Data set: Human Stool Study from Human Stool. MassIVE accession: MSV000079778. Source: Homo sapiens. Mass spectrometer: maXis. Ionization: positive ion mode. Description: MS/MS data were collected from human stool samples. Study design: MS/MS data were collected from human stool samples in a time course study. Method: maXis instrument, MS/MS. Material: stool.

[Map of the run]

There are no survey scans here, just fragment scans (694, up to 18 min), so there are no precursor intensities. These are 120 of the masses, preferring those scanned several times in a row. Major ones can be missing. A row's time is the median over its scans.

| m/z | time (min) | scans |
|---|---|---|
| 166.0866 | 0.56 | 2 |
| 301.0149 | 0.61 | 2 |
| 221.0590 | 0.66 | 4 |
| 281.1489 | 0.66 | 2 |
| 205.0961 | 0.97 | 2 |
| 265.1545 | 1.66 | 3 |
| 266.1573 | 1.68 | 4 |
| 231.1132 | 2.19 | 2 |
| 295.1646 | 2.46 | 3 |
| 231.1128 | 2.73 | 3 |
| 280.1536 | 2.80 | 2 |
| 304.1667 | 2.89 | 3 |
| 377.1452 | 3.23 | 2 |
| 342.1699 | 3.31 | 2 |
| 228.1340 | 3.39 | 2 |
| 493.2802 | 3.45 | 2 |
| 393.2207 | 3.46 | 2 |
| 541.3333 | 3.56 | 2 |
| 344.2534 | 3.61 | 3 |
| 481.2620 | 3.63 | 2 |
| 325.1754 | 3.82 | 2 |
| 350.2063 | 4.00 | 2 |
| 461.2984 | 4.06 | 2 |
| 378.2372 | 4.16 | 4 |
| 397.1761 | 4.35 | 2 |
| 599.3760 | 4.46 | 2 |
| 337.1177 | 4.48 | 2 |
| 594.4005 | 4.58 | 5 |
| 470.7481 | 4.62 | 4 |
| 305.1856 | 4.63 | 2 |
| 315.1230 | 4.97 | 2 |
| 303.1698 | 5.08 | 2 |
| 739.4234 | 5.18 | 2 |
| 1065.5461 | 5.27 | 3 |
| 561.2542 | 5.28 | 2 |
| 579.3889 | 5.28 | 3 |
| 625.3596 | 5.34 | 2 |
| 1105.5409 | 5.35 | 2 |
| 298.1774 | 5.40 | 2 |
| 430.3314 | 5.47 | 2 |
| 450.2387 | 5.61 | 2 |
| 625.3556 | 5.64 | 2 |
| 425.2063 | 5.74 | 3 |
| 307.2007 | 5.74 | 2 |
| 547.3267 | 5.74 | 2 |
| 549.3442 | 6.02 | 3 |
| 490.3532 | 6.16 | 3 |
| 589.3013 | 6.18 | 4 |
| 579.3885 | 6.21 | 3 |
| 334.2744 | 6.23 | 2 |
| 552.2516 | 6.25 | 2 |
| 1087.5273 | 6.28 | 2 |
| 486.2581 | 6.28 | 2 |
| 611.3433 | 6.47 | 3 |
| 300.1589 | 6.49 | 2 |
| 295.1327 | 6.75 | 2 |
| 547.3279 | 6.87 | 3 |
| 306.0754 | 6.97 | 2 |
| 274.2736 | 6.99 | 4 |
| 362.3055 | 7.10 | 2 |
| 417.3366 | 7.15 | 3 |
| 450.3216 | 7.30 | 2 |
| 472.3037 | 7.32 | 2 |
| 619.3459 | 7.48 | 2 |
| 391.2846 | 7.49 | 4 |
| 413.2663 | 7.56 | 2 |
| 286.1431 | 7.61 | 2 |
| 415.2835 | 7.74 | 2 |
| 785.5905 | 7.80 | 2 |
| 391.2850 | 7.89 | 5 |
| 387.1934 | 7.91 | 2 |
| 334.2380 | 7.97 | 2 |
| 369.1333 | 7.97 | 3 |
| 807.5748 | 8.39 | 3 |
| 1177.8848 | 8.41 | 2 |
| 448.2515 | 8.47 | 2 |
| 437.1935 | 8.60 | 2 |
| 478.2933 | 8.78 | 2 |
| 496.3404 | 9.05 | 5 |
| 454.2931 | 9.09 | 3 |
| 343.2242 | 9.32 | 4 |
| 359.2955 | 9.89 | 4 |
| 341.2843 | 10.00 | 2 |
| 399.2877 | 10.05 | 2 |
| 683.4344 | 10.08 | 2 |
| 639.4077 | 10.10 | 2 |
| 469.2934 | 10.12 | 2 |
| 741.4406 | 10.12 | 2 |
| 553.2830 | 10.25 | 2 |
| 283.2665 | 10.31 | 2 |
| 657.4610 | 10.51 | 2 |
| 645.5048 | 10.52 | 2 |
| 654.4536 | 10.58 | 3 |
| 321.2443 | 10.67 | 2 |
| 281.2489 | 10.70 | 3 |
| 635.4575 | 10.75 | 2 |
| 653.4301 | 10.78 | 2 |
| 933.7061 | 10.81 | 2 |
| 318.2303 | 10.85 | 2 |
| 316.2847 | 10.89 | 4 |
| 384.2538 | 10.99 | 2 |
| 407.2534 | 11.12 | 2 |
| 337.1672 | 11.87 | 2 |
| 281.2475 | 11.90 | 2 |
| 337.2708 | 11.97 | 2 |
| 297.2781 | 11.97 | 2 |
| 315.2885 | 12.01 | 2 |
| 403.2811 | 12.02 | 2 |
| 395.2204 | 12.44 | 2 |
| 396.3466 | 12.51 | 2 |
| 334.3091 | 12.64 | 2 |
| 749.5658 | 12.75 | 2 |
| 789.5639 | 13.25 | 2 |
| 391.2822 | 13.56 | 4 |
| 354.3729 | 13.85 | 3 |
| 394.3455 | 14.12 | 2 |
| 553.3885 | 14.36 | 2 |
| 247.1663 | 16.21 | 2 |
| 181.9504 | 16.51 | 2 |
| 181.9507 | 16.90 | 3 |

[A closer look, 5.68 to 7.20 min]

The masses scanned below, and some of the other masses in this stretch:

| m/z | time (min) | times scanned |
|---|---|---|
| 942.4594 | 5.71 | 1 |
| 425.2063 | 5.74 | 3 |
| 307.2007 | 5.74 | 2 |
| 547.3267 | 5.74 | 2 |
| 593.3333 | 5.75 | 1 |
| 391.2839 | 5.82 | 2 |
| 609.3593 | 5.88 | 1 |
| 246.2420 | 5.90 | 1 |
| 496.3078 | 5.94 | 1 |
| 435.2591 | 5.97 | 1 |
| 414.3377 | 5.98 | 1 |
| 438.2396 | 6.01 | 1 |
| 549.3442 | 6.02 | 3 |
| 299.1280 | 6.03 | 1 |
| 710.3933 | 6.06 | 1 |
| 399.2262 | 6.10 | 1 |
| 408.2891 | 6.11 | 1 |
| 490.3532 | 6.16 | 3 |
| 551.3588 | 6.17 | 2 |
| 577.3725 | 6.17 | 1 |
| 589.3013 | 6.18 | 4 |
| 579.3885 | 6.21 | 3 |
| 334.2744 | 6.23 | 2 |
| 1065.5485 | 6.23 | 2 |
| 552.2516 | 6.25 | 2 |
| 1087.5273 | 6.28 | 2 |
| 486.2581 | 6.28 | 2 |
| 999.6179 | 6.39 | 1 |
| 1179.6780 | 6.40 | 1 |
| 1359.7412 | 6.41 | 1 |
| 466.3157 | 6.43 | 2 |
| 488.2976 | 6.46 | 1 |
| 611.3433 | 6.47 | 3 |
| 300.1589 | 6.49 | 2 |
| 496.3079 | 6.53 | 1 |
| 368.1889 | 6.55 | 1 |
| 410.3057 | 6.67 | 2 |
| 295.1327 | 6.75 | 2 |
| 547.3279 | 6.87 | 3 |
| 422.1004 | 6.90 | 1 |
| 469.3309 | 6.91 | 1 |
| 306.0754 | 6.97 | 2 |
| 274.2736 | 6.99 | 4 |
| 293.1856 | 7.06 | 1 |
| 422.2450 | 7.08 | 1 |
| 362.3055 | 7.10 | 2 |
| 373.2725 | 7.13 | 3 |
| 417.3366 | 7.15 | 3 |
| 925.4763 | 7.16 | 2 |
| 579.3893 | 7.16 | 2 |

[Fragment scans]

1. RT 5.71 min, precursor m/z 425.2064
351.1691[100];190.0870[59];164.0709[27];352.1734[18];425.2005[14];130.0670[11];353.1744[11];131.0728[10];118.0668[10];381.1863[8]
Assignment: Tentatively benazepril, CCOC(=O)C(CCc1ccccc1)NC1CCc2ccccc2N(CC(=O)O)C1=O or a related isomer (C24H28N2O5, [M+H]+).

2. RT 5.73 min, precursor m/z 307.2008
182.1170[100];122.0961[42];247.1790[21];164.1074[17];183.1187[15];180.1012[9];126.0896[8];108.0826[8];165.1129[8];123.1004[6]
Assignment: Neutral losses: C2H4O2 to 247.1790. Low-mass fragments fit 164.1074 C10H14NO+, 122.0961 C8H12N+.

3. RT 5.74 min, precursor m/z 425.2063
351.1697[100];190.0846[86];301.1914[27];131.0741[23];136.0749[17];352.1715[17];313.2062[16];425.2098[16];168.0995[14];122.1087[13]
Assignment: Peaks explained: 351.1697 C21H23N2O3+, 301.1914 C18H25N2O2+. Tentatively benazepril, CCOC(=O)C(CCc1ccccc1)NC1CCc2ccccc2N(CC(=O)O)C1=O or a related isomer (C24H28N2O5, [M+H]+). (p = 0.58)

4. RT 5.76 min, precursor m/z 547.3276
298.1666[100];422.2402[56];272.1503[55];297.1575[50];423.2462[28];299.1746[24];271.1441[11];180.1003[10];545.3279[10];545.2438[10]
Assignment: Best ion formula, uncertain: C32H43N4O4+. A better scan would help confirm this.

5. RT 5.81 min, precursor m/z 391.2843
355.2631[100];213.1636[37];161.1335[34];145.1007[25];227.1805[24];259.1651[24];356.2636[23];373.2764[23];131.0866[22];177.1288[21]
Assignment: Neutral losses: 2 H2O to 355.2631. The ion is C24H39O4+. A better scan would help confirm this.

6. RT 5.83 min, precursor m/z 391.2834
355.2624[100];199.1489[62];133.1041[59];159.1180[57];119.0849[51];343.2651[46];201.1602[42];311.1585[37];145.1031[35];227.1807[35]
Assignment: Neutral losses: 2 H2O to 355.2624. C24H39O4+; most likely C24H38O4 as [M+H]+. No structure assigned.

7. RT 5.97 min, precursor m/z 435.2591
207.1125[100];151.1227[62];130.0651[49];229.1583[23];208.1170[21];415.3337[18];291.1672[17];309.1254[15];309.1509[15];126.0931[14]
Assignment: Low-mass fragments fit 151.1227 C9H15N2+, 130.0651 C9H8N+. Commonly read as 130.0651 (indole methylene), though other structures fit.

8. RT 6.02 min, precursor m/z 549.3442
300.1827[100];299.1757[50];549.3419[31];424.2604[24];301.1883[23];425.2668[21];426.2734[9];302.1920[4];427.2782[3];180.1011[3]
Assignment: C32H45N4O4+; most likely C32H44N4O4 as [M+H]+. No structure assigned. A better scan would help confirm this. (p = 0.71)

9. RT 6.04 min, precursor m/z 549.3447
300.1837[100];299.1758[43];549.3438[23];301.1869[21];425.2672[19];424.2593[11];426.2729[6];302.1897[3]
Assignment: C32H45N4O4+; most likely C32H44N4O4 as [M+H]+. No structure assigned. A better scan would help confirm this. (p = 0.82)

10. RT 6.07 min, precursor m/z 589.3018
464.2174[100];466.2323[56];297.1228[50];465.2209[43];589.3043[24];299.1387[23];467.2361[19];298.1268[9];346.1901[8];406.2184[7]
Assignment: Peaks explained: 466.2323 C26H32N3O5+, 464.2174 C26H30N3O5+. C33H41N4O6+; most likely C33H40N4O6 as [M+H]+. No structure assigned. (p = 0.79).
Chance of each structure for C33H40N4O6 [M+H]+: CCC1=C(C)C(C=c2[nH]c(=Cc3[nH]c(CC4NC(=O)C(C)=C4CC)c(C)c3CCC(=O)O)c(CCC(=O)O)c2C)=NC1=O: 0.47; not listed: 0.53

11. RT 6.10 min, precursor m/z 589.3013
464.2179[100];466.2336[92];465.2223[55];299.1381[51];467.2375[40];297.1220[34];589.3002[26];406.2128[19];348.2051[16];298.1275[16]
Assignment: Fragment formulas: 466.2336 C26H32N3O5+, 464.2179 C26H30N3O5+, 406.2128 C24H28N3O3+, 299.1381 C17H19N2O3+. C33H41N4O6+; most likely C33H40N4O6 as [M+H]+. No structure assigned. (p = 0.83).
Chance of each structure for C33H40N4O6 [M+H]+: CC=C1C(=CC2=NC(=Cc3[nH]c(CC4NC(=O)C(CC)=C4C)c(C)c3CCC(=O)O)C(CCC(=O)O)=C2C)NC(=O)C1C (in silico): 0.13; not listed: 0.87

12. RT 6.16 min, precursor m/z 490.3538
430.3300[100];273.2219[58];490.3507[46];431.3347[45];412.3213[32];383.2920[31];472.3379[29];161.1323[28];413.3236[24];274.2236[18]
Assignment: Best ion formula, uncertain: C29H48NO5+. A better scan would help confirm this.

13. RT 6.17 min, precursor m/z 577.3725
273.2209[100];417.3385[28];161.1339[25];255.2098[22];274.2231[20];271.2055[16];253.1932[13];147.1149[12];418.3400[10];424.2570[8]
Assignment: No confident match or formula.

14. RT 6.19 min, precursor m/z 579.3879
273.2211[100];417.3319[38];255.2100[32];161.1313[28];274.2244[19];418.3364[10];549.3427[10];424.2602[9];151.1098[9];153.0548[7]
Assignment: Low-mass fragments fit 153.0548 C8H9O3+.

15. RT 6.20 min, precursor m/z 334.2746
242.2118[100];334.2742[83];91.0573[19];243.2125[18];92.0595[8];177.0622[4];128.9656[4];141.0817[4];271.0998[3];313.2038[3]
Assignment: Best ion formula, uncertain: C21H36NO2+. (p = 0.80)

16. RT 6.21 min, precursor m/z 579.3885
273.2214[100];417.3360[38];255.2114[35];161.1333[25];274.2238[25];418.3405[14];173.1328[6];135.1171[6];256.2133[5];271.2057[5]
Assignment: Neutral losses: C6H10O5 to 417.3360. [M+H]+ of C33H54O8; probably Timosaponin a1, CC1CCC2(OC1)OC1CC3C4CCC5CC(OC6OC(CO)C(O)C(O)C6O)CCC5(C)C4CCC3(C)C1C2C or a near isomer. (p = 0.70).
Chance of each structure: Timosaponin a1, CC1CCC2(OC1)OC1CC3C4CCC5CC(OC6OC(CO)C(O)C(O)C6O)CCC5(C)C4CCC3(C)C1C2C as [M+H]+: 0.10; Asparagoside B, CC(CCC1(O)OC2CC3C4CCC5CC(O)CCC5(C)C4CCC3(C)C2C1C)COC1OC(CO)C(O)C(O)C1O as [M+H-H2O]+: 0.07; not listed: 0.83

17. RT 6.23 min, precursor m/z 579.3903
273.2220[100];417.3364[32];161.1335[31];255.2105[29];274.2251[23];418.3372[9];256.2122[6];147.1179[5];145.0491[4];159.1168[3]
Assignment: Neutral losses: C6H10O5 to 417.3364. Assigned product ions: 417.3364 C27H45O3+, 273.2220 C19H29O+, 255.2105 C19H27+, 161.1335 C12H17+, 147.1179 C11H15+. [M+H]+ of C33H54O8; probably Timosaponin a1, CC1CCC2(OC1)OC1CC3C4CCC5CC(OC6OC(CO)C(O)C(O)C6O)CCC5(C)C4CCC3(C)C1C2C or a near isomer. (p = 0.72).
Chance of each structure: Timosaponin a1, CC1CCC2(OC1)OC1CC3C4CCC5CC(OC6OC(CO)C(O)C(O)C6O)CCC5(C)C4CCC3(C)C1C2C as [M+H]+: 0.10; Asparagoside B, CC(CCC1(O)OC2CC3C4CCC5CC(O)CCC5(C)C4CCC3(C)C2C1C)COC1OC(CO)C(O)C(O)C1O as [M+H-H2O]+: 0.07; not listed: 0.83

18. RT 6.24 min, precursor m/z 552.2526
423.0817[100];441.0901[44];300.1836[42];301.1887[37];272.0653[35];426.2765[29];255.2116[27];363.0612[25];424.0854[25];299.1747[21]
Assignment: No confident match or formula.

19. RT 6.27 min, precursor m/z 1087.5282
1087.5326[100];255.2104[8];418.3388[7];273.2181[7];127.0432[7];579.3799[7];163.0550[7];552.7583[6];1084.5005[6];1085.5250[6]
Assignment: Assigned product ions: 273.2181 C17H30NaO+, 255.2104 C19H27+, 163.0550 C13H7+. Best ion formula, uncertain: C51H84NaO23+.

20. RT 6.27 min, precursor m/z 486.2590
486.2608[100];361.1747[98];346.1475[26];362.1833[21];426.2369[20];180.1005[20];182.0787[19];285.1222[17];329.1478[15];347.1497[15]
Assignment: Neutral losses: C2H4O2 to 426.2369. C26H36N3O6+; most likely C26H35N3O6 as [M+H]+. No structure assigned. A better scan would help confirm this. (p = 0.70)

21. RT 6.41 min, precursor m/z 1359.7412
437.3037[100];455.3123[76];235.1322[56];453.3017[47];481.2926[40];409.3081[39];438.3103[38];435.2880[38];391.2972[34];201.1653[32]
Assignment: Fragments: 453.3017 C29H41O4+, 437.3037 C29H41O3+, 435.2880 C29H39O3+, 235.1322 C14H19O3+. [M+H]+ of C72H110O24; probably Coreanoside F1, CC1CCC2(C(=O)OC3OC(CO)C(O)C(O)C3O)CCC3(C)C(=CCC4C5(C)CC(O)C(O)C(C)(C(=O)OC6C(O)CC7(C)C(CCC8(C)C7CC=C7C9C(C(=O)OC%10OC(CO)C(O)C(O)C%10O)(CCC(C)C9(C)O)CCC78C)C6(CO)C(=O)O)C5CCC43C)C2C1(C)O or a near isomer.

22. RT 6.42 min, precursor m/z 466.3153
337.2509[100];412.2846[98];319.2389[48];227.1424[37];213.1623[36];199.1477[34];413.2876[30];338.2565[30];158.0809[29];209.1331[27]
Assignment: Neutral losses: 3 H2O to 412.2846. The ion is C26H44NO6+. A better scan would help confirm this.

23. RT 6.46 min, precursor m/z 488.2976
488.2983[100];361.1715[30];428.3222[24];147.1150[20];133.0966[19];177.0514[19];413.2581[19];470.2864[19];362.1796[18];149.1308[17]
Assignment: Neutral losses: H2O to 470.2864. The ion is C26H43NNaO6+. This ion alone may not settle the call.

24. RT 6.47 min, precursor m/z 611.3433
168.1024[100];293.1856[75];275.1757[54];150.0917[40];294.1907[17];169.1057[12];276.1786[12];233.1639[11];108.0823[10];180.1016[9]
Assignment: C33H47N4O7+; most likely C33H46N4O7 as [M+H]+. No structure assigned. A better scan would help confirm this. (p = 0.79)

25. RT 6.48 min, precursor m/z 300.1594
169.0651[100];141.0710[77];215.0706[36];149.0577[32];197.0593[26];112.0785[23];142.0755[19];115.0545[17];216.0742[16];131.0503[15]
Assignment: Best ion formula, uncertain: C18H22NO3+. This spectrum alone may not be enough to confirm it. (p = 0.63)

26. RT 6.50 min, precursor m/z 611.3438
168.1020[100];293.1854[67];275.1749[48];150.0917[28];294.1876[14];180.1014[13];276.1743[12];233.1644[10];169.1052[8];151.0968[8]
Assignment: C33H47N4O7+; most likely C33H46N4O7 as [M+H]+. No structure assigned. (p = 0.82)

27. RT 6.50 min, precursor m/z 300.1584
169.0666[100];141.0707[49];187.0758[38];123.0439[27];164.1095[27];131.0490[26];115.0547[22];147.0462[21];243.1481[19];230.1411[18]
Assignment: Best ion formula, uncertain: C18H22NO3+. A better scan would help confirm this. Much of the strong signal is not assigned to this ion.

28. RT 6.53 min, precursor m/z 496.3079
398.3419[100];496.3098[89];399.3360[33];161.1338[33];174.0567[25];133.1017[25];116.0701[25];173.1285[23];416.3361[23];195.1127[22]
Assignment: Low-mass fragments fit 133.1017 C10H13+, 116.0701 C5H10NO2+.

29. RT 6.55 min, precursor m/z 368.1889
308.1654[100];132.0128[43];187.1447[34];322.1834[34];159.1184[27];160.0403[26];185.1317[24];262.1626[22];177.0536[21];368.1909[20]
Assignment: Neutral losses: CH2O2 to 322.1834. The ion is C19H30NO4S+. A better scan would help confirm this.

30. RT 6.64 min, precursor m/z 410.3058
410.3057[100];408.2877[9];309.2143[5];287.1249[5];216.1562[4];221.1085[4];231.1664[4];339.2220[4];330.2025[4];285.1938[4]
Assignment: Best ion formula, uncertain: C27H40NO2+. A better scan would help confirm this.

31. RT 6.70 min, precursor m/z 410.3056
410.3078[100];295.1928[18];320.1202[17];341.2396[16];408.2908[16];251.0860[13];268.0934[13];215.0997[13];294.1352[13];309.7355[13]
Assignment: Best ion formula, uncertain: C27H40NO2+. Much of the strong signal is not assigned to this ion.

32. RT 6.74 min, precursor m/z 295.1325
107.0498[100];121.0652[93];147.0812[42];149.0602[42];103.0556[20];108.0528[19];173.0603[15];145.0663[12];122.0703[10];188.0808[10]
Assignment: Best ion formula, uncertain: C19H19O3+. A better scan would help confirm this. (p = 0.86)

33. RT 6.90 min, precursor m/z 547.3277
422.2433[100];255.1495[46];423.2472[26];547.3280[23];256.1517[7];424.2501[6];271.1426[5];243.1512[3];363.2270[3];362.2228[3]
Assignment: C32H43N4O4+; most likely C32H42N4O4 as [M+H]+. No structure assigned. (p = 0.79)

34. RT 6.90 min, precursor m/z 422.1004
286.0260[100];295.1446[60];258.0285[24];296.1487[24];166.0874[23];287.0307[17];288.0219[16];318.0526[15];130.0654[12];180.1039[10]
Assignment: [M+H]+ of C20H20ClNO7, probably O-Des[2-aminoethyl]-O-carboxymethyl dehydroamlodipine, CCOC(=O)c1c(COCC(=O)O)nc(C)c(C(=O)OC)c1-c1ccccc1Cl. A better scan would help confirm this. (p = 0.79).
Chance of each structure for C20H20ClNO7 [M+H]+: O-Des[2-aminoethyl]-O-carboxymethyl dehydroamlodipine, CCOC(=O)c1c(COCC(=O)O)nc(C)c(C(=O)OC)c1-c1ccccc1Cl: 0.79; not listed: 0.21

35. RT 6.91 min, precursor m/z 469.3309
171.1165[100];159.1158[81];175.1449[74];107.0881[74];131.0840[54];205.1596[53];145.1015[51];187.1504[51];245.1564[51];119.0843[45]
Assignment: Peaks explained: 205.1596 C14H21O+, 171.1165 C13H15+, 145.1015 C11H13+. The ion is C30H45O4+. Much of the strong signal is not assigned to this ion.

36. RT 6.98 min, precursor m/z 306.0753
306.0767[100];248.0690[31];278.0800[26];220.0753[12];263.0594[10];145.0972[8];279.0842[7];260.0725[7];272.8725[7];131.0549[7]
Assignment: Neutral losses: CO to 278.0800, C3H2O3 to 220.0753. Best ion formula, uncertain: C18H12NO4+. A better scan would help confirm this.

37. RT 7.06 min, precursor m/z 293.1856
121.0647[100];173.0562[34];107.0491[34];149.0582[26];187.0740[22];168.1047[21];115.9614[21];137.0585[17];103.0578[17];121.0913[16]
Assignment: C16H25N2O3+; most likely C16H24N2O3 as [M+H]+. No structure assigned. Much of the strong signal is not assigned to this ion.

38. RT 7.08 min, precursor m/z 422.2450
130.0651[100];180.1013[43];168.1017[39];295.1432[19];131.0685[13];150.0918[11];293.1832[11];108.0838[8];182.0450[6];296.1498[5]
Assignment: Fragment formulas: 180.1013 C10H14NO2+, 130.0651 C9H8N+. Best ion formula, uncertain: C25H32N3O3+. (p = 0.59)

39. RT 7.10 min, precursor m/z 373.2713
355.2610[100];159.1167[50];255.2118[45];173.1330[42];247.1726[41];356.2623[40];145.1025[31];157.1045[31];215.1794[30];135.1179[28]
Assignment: Neutral losses: H2O to 355.2610. Low-mass fragments fit 173.1330 C13H17+, 159.1167 C12H15+. Candidate ion formulas, none certain: C19H37N2O5+, score 0.12.

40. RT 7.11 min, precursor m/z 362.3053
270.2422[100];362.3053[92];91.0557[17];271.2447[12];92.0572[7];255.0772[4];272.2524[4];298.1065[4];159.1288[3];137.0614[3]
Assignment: [M]+ of C23H40NO2; probably Benzyl-(1-ethoxycarbonyl-undecyl)-dimethyl-ammonium, CCCCCCCCCCC(C(=O)OCC)[N+](C)(C)Cc1ccccc1 or a near isomer. (p = 0.76).
Chance of each structure for C23H40NO2 [M]+: Benzyl-(1-ethoxycarbonyl-undecyl)-dimethyl-ammonium, CCCCCCCCCCC(C(=O)OCC)[N+](C)(C)Cc1ccccc1: 0.47; not listed: 0.53

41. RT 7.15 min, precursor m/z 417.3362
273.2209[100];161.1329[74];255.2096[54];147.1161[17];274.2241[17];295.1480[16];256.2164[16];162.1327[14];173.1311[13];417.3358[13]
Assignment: Tentatively Tigogenin, CC1CCC2(OC1)OC1CC3C4CCC5CC(O)CCC5(C)C4CCC3(C)C1C2C or a related isomer (C27H44O3, [M+H]+). A better scan would help confirm this. (p = 0.65).
Chance of each structure for C27H44O3 [M+H]+: Tigogenin, CC1CCC2(OC1)OC1CC3C4CCC5CC(O)CCC5(C)C4CCC3(C)C1C2C: 0.29; CC1CCC2(OC1)OC1CC3C4CCC5CCC(O)CC5(C)C4CCC3(C)C1C2C: 0.13; CC1CCC2(OC1)OC1CC3C4CCC5CCCCC5(C)C4CC(O)C3(C)C1C2C: 0.09; CC1COC2(CC3C(CC4C5CCC6CC(O)CCC6(C)C5CCC34C)O2)C(C)C1: 0.03; CC1CCC2(OC1)OC1CC3C4CCC5C(O)CCCC5(C)C4CCC3(C)C1C2C: 0.03; not listed: 0.43

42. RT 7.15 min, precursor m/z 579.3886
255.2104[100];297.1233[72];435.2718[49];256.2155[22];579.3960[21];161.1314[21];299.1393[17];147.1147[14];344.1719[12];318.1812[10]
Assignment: The ion is C33H55O8+.

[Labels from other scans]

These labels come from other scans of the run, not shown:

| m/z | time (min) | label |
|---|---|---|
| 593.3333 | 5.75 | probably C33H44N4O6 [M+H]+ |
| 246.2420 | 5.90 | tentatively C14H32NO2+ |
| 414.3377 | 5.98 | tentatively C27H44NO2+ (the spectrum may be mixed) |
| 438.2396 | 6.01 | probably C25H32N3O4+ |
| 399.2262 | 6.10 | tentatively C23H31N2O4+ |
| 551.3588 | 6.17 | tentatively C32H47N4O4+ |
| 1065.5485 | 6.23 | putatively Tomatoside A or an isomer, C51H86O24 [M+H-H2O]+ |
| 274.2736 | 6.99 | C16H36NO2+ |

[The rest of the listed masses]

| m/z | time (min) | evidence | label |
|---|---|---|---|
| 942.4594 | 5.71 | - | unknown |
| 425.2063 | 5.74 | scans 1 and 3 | tentatively benazepril or an isomer, C24H28N2O5 [M+H]+ |
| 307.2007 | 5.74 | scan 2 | unknown |
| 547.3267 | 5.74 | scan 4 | tentatively C32H43N4O4+ |
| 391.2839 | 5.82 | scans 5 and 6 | probably C24H38O4 [M+H]+ |
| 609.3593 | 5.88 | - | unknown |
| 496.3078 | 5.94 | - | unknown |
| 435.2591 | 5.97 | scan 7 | unknown |
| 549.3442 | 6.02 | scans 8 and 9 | probably C32H44N4O4 [M+H]+ |
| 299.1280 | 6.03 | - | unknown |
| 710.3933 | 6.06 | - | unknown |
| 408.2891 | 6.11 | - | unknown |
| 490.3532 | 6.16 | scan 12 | tentatively C29H48NO5+ |
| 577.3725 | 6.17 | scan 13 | unknown |
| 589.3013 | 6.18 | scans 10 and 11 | probably C33H40N4O6 [M+H]+ |
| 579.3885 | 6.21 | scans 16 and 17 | likely Timosaponin a1 or an isomer, C33H54O8 [M+H]+ |
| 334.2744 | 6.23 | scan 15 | tentatively C21H36NO2+ |
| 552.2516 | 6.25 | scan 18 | unknown |
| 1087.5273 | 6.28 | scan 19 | tentatively C51H84NaO23+ |
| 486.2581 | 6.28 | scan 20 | probably C26H35N3O6 [M+H]+ |
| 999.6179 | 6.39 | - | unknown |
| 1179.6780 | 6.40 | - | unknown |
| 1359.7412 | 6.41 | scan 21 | likely Coreanoside F1 or an isomer, C72H110O24 [M+H]+ |
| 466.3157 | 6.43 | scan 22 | probably C26H44NO6+ |
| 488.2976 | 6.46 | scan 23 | probably C26H43NNaO6+ |
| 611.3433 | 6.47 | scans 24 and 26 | probably C33H46N4O7 [M+H]+ |
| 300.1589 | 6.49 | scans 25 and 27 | tentatively C18H22NO3+ |
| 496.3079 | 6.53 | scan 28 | unknown |
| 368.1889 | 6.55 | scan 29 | probably C19H30NO4S+ |
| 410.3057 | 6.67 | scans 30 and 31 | tentatively C27H40NO2+ |
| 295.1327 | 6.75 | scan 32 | tentatively C19H19O3+ |
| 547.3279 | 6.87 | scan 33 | probably C32H42N4O4 [M+H]+ |
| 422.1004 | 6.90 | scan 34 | likely O-Des[2-aminoethyl]-O-carboxymethyl dehydroamlodipine, C20H20ClNO7 [M+H]+ |
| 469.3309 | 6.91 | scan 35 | probably C30H45O4+ (the spectrum may be mixed) |
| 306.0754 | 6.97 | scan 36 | tentatively C18H12NO4+ |
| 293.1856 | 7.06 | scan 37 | probably C16H24N2O3 [M+H]+ (the spectrum may be mixed) |
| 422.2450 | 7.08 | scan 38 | tentatively C25H32N3O3+ |
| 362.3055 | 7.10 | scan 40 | likely Benzyl-(1-ethoxycarbonyl-undecyl)-dimethyl-ammonium or an isomer, C23H40NO2 [M]+, usually a lab contaminant |
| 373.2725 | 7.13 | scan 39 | unknown |
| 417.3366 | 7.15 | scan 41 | tentatively Tigogenin or an isomer, C27H44O3 [M+H]+ |
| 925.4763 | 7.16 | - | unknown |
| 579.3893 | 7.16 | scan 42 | probably C33H55O8+ |